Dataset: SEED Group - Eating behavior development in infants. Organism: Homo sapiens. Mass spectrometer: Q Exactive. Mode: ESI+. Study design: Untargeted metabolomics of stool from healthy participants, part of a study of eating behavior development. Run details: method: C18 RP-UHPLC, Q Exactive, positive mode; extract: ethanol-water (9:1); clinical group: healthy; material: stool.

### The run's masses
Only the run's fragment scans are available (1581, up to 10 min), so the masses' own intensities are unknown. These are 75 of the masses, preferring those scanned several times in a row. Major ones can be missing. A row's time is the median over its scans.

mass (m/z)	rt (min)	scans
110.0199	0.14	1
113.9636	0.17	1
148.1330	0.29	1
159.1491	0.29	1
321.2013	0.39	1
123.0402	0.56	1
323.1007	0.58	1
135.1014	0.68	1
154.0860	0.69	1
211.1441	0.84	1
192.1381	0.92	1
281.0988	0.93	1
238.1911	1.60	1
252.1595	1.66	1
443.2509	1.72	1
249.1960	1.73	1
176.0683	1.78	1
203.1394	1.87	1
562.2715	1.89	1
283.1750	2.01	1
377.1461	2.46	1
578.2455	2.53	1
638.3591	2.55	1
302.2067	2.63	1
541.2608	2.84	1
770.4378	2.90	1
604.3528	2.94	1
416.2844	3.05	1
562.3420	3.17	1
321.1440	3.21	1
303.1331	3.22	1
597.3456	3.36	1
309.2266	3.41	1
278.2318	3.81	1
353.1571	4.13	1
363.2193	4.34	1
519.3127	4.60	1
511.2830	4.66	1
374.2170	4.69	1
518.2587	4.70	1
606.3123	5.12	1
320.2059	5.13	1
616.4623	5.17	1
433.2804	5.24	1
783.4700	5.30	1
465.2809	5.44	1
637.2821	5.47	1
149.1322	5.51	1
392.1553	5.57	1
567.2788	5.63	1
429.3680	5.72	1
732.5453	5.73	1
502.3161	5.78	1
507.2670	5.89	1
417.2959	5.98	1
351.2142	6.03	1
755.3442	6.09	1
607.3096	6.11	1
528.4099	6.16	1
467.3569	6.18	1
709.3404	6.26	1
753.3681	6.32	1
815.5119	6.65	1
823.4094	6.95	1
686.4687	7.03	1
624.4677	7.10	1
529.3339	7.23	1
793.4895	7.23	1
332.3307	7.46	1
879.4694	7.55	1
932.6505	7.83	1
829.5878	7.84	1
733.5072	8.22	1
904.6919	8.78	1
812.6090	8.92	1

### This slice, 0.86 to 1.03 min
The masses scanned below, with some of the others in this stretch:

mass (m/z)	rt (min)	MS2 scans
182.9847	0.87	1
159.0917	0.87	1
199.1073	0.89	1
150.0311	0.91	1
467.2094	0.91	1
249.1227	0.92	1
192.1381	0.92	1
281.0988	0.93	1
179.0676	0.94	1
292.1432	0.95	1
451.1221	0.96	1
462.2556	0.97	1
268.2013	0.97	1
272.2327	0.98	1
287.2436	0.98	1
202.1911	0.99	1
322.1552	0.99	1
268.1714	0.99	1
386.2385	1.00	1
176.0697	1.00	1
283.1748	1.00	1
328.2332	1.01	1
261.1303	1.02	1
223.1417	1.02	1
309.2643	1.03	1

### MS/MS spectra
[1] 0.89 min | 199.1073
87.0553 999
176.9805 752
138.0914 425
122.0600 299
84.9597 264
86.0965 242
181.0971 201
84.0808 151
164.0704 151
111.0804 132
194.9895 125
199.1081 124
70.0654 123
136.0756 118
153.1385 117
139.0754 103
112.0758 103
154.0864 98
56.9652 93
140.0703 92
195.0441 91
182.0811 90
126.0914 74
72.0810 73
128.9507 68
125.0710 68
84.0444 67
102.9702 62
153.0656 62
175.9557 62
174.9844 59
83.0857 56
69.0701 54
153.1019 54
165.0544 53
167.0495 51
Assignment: Ion formula C9H15N2O3+; adduct and structure open. Estimated probability 0.99.
Peak assignments:
m/z 199.1081 C9H15N2O3+ precursor
m/z 182.0811 C9H12NO3+
m/z 181.0971 C9H13N2O2+
m/z 164.0704 C9H10NO2+
m/z 154.0864 C8H12NO2+
m/z 153.1019 C8H13N2O+
m/z 153.0656 C7H9N2O2+
m/z 140.0703 C7H10NO2+
m/z 139.0754 C8H11O2+
m/z 138.0914 C8H12NO+
m/z 136.0756 C8H10NO+
m/z 126.0914 C7H12NO+
m/z 125.0710 C6H9N2O+
m/z 122.0600 C7H8NO+
m/z 112.0758 C6H10NO+
m/z 111.0804 C7H11O+
m/z 87.0553 C3H7N2O+
m/z 86.0965 C5H12N+
m/z 84.0808 C5H10N+
m/z 84.0444 C4H6NO+
m/z 83.0857 C6H11+
m/z 72.0810 C4H10N+
m/z 70.0654 C4H8N+
m/z 69.0701 C5H9+

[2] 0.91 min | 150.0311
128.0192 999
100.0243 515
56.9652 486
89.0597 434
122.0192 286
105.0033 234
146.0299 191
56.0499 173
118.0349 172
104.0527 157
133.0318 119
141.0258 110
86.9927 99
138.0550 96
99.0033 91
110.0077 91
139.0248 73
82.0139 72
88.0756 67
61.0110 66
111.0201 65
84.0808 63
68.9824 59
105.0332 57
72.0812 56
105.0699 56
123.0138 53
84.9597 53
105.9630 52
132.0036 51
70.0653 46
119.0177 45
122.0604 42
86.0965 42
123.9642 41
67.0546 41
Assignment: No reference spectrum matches. Formula: undetermined. By mass alone: 89.0597 C4H9O2+, 56.0499 C3H6N+.

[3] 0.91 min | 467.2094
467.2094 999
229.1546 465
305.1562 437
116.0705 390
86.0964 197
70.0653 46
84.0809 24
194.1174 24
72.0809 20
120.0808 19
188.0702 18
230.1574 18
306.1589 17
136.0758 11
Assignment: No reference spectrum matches. Formula: undetermined. Mass differences fit C6H10O5 to 305.1562. By mass alone: 116.0705 C5H10NO2+, 86.0964 C5H12N+, 84.0809 C5H10N+, 70.0653 C4H8N+.

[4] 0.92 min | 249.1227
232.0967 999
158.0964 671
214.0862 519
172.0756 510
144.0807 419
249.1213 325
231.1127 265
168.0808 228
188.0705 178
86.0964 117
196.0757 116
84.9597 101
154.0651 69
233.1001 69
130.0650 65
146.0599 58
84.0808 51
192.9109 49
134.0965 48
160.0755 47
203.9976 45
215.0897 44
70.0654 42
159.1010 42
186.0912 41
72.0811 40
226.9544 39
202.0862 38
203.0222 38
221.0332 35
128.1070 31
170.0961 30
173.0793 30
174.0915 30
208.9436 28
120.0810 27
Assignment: Ion C13H17N2O3+, likely [M+H]+ of C13H16N2O3; structure open. Estimated probability 0.79.
Candidates for C13H16N2O3 [M+H]+, with the chance of each:
2-amino-3-[2-(2-hydroxyethyl)-1H-indol-3-yl]propanoic acid, NC(Cc1c(CCO)[nH]c2ccccc12)C(=O)O, p=0.19
NC(CC12OCCC1Nc1ccccc12)C(=O)O, p=0.03
NC(CC12CCOC1Nc1ccccc12)C(=O)O, p=0.03
something else, p=0.75
Peak assignments:
m/z 249.1213 C13H17N2O3+ precursor
m/z 232.0967 C13H14NO3+
m/z 231.1127 C13H15N2O2+
m/z 214.0862 C13H12NO2+
m/z 196.0757 C13H10NO+
m/z 188.0705 C11H10NO2+
m/z 186.0912 C12H12NO+
m/z 172.0756 C11H10NO+
m/z 168.0808 C12H10N+
m/z 160.0755 C10H10NO+
m/z 158.0964 C11H12N+
m/z 154.0651 C11H8N+
m/z 146.0599 C9H8NO+
m/z 144.0807 C10H10N+
m/z 134.0965 C9H12N+
m/z 130.0650 C9H8N+
m/z 86.0964 C5H12N+
m/z 84.0808 C5H10N+
m/z 72.0811 C4H10N+
m/z 70.0654 C4H8N+

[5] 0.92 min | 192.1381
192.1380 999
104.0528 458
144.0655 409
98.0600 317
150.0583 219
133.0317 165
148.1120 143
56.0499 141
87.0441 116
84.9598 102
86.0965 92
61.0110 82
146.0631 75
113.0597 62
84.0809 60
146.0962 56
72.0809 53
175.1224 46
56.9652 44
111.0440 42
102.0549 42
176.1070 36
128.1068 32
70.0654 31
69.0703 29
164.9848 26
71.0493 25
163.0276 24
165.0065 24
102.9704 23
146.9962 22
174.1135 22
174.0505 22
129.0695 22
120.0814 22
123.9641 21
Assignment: Tentative composition C12H18NO+. A better scan would help confirm this.

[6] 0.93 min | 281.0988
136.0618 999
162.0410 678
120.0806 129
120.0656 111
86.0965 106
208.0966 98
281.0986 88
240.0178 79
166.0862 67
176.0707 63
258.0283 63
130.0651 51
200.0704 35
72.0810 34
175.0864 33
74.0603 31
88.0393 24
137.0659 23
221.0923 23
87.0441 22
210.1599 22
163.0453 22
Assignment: Ion C10H13N6O4+, likely [M+H]+ of C10H12N6O4; structure open. Estimated probability 0.97.
Candidates for C10H12N6O4 [M+H]+, with the chance of each:
3-hydroxy-2-(7H-purin-6-ylcarbamoylamino)butanoic acid, CC(O)C(NC(=O)Nc1ncnc2nc[nH]c12)C(=O)O, p=0.47
something else, p=0.53
Peak assignments:
m/z 281.0986 C10H13N6O4+ precursor
m/z 162.0410 C6H4N5O+
m/z 136.0618 C5H6N5+
m/z 120.0656 C4H10NO3+

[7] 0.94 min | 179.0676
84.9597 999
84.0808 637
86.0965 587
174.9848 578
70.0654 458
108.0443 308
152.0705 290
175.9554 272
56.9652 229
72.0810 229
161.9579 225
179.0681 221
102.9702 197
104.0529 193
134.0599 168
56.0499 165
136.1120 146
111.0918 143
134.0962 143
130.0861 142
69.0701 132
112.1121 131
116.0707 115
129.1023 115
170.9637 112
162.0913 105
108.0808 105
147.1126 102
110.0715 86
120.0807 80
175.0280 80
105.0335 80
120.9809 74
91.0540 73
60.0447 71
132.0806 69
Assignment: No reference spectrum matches. Formula: undetermined. By mass alone: 116.0707 C5H10NO2+, 108.0443 C6H6NO+, 69.0701 C5H9+, 60.0447 C2H6NO+.

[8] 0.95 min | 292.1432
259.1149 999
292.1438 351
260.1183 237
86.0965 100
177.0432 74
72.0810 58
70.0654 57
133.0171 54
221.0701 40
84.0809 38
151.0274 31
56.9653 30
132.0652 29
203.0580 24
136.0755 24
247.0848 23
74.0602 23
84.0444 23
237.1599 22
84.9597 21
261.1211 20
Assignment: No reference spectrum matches. Formula: undetermined. By mass alone: 86.0965 C5H12N+, 72.0810 C4H10N+, 70.0654 C4H8N+.

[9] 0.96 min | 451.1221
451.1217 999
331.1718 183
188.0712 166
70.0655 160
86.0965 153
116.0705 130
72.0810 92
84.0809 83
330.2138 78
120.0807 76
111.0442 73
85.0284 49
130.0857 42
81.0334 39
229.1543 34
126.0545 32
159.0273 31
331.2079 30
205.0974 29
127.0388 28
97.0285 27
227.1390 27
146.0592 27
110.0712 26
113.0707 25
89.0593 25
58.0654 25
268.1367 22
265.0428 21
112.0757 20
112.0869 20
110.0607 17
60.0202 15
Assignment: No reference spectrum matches. Formula: undetermined. By mass alone: 127.0388 C6H7O3+, 120.0807 C8H10N+, 116.0705 C5H10NO2+, 113.0707 C5H9N2O+, 112.0869 C5H10N3+, 112.0757 C6H10NO+, 111.0442 C6H7O2+, 110.0712 C5H8N3+, 110.0607 C6H8NO+, 97.0285 C5H5O2+, 89.0593 C4H9O2+, 86.0965 C5H12N+, 85.0284 C4H5O2+, 84.0809 C5H10N+, 81.0334 C5H5O+, 72.0810 C4H10N+, 70.0655 C4H8N+, 58.0654 C3H8N+.

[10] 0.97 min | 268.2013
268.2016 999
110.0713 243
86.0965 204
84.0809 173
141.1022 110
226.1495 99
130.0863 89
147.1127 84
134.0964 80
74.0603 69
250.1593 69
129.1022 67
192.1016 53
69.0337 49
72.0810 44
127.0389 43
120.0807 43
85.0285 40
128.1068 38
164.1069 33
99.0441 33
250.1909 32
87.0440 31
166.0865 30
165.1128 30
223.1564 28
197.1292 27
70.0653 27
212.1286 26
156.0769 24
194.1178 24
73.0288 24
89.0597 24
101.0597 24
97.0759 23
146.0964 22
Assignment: Ion C14H26N3O2+, likely [M+H]+ of C14H25N3O2; structure open. A better scan would help confirm this. Estimated probability 0.70.
Peak assignments:
m/z 268.2016 C14H26N3O2+ precursor
m/z 250.1909 C14H24N3O+
m/z 223.1564 C13H21NO2+•
m/z 197.1292 C10H17N2O2+
m/z 194.1178 C11H16NO2+
m/z 166.0865 C9H12NO2+
m/z 164.1069 C10H14NO+
m/z 156.0769 C6H10N3O2+
m/z 147.1127 C6H15N2O2+
m/z 146.0964 C10H12N+
m/z 141.1022 C7H13N2O+
m/z 134.0964 C9H12N+
m/z 130.0863 C6H12NO2+
m/z 129.1022 C6H13N2O+
m/z 128.1068 C7H14NO+
m/z 120.0807 C8H10N+
m/z 110.0713 C5H8N3+
m/z 101.0597 C5H9O2+
m/z 99.0441 C5H7O2+
m/z 97.0759 C5H9N2+
m/z 87.0440 C4H7O2+
m/z 86.0965 C5H12N+
m/z 85.0285 C4H5O2+
m/z 84.0809 C5H10N+
m/z 74.0603 C3H8NO+
m/z 73.0288 C3H5O2+
m/z 72.0810 C4H10N+
m/z 70.0653 C4H8N+
m/z 69.0337 C4H5O+

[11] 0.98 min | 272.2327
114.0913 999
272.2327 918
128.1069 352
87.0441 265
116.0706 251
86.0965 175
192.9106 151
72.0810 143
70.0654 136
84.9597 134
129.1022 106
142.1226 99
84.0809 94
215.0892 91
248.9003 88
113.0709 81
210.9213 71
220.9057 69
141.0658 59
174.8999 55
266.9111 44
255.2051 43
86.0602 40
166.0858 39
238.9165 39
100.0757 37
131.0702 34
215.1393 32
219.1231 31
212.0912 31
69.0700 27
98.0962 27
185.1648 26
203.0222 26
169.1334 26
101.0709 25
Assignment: Tentative composition C14H30N3O2+. Estimated probability 0.82.
Peak assignments:
m/z 272.2327 C14H30N3O2+ precursor
m/z 142.1226 C8H16NO+
m/z 141.0658 C6H9N2O2+
m/z 129.1022 C6H13N2O+
m/z 128.1069 C7H14NO+
m/z 116.0706 C5H10NO2+
m/z 114.0913 C6H12NO+
m/z 113.0709 C5H9N2O+
m/z 87.0441 C4H7O2+
m/z 86.0965 C5H12N+
m/z 86.0602 C4H8NO+
m/z 84.0809 C5H10N+
m/z 72.0810 C4H10N+
m/z 70.0654 C4H8N+

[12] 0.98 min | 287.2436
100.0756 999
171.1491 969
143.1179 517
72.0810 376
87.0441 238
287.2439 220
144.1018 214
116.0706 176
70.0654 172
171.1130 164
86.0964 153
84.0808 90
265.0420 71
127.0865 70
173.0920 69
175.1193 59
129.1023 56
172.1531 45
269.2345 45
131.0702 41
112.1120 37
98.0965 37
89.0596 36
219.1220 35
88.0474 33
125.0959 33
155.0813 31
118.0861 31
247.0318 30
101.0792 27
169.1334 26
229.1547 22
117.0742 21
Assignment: Ion C14H31N4O2+, likely [M+H]+ of C14H30N4O2; structure open. Estimated probability 0.94.
Candidates for C14H30N4O2 [M+H]+, with the chance of each:
N1,N12-Diacetylspermine, CC(=O)NCCCNCCCCNCCCNC(C)=O, p=0.41
CC(=O)N(CCCN)CCCCN(CCCN)C(C)=O, p=0.04
something else, p=0.55
Peak assignments:
m/z 287.2439 C14H31N4O2+ precursor
m/z 269.2345 C14H29N4O+
m/z 175.1193 C6H15N4O2+
m/z 171.1491 C9H19N2O+
m/z 171.1130 C8H15N2O2+
m/z 144.1018 C7H14NO2+
m/z 143.1179 C7H15N2O+
m/z 129.1023 C6H13N2O+
m/z 127.0865 C6H11N2O+
m/z 116.0706 C5H10NO2+
m/z 100.0756 C5H10NO+
m/z 87.0441 C4H7O2+
m/z 86.0964 C5H12N+
m/z 84.0808 C5H10N+
m/z 72.0810 C4H10N+
m/z 70.0654 C4H8N+

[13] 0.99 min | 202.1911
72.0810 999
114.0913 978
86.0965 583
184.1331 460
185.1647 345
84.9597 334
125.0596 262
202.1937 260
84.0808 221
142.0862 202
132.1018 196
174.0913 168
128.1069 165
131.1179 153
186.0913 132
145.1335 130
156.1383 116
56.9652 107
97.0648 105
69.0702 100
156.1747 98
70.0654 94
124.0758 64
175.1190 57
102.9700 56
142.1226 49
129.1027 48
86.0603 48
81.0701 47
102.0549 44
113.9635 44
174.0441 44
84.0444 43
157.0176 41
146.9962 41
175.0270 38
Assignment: Ion C10H24N3O+, likely [M+H]+ of C10H23N3O; structure open. Estimated probability 0.94.
Candidates for C10H23N3O [M+H]+, with the chance of each:
N-[4-(4-aminobutylamino)butyl]acetamide, CC(=O)NCCCCNCCCCN, p=0.11
N-[3-(4-aminobutylamino)propyl]propanamide, CCC(=O)NCCCNCCCCN (in silico), p=0.03
something else, p=0.86
Peak assignments:
m/z 202.1937 C10H24N3O+ precursor
m/z 185.1647 C10H21N2O+
m/z 156.1383 C9H18NO+
m/z 145.1335 C7H17N2O+
m/z 142.1226 C8H16NO+
m/z 131.1179 C6H15N2O+
m/z 129.1027 C6H13N2O+
m/z 128.1069 C7H14NO+
m/z 114.0913 C6H12NO+
m/z 97.0648 C6H9O+
m/z 86.0965 C5H12N+
m/z 86.0603 C4H8NO+
m/z 84.0808 C5H10N+
m/z 84.0444 C4H6NO+
m/z 81.0701 C6H9+
m/z 72.0810 C4H10N+
m/z 70.0654 C4H8N+
m/z 69.0702 C5H9+

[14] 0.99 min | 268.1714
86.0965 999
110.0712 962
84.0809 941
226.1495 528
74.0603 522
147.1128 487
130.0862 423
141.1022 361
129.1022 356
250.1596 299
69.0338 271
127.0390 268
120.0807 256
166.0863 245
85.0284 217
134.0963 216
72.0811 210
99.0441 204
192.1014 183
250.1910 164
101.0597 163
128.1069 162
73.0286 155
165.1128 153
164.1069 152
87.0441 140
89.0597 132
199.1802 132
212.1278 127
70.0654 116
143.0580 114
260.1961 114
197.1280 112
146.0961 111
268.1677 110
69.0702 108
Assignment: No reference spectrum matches. Formula: undetermined. By mass alone: 164.1069 C10H14NO+, 134.0963 C9H12N+, 128.1069 C7H14NO+, 120.0807 C8H10N+, 86.0965 C5H12N+, 84.0809 C5H10N+, 74.0603 C3H8NO+, 72.0811 C4H10N+, 70.0654 C4H8N+, 69.0702 C5H9+, 69.0338 C4H5O+.

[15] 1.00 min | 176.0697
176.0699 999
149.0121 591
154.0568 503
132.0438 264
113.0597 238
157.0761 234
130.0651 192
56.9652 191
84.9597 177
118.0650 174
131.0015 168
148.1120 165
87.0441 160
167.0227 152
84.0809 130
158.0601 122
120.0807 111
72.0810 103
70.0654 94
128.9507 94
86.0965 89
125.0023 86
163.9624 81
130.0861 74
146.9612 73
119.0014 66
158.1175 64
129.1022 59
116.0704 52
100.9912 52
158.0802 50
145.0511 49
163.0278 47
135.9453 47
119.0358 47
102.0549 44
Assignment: Tentative composition C10H10NO2+. A better scan would help confirm this.

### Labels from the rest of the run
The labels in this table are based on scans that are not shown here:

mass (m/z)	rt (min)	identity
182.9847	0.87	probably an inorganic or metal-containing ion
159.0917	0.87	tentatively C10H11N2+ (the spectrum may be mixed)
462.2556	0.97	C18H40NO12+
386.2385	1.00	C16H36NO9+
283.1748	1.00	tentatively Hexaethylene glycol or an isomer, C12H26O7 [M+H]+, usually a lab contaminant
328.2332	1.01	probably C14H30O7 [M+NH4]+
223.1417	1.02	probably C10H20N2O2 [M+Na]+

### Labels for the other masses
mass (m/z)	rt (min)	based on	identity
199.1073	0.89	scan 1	C9H15N2O3+
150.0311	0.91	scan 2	unknown
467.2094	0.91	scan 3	unknown
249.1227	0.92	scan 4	probably C13H16N2O3 [M+H]+
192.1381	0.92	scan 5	tentatively C12H18NO+
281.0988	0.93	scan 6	probably C10H12N6O4 [M+H]+
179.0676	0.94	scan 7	unknown
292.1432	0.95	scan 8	unknown
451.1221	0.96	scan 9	unknown
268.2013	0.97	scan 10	probably C14H25N3O2 [M+H]+
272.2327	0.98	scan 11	tentatively C14H30N3O2+
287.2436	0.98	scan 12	probably C14H30N4O2 [M+H]+
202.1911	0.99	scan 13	probably C10H23N3O [M+H]+
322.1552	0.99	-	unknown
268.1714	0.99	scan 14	unknown
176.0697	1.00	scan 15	tentatively C10H10NO2+
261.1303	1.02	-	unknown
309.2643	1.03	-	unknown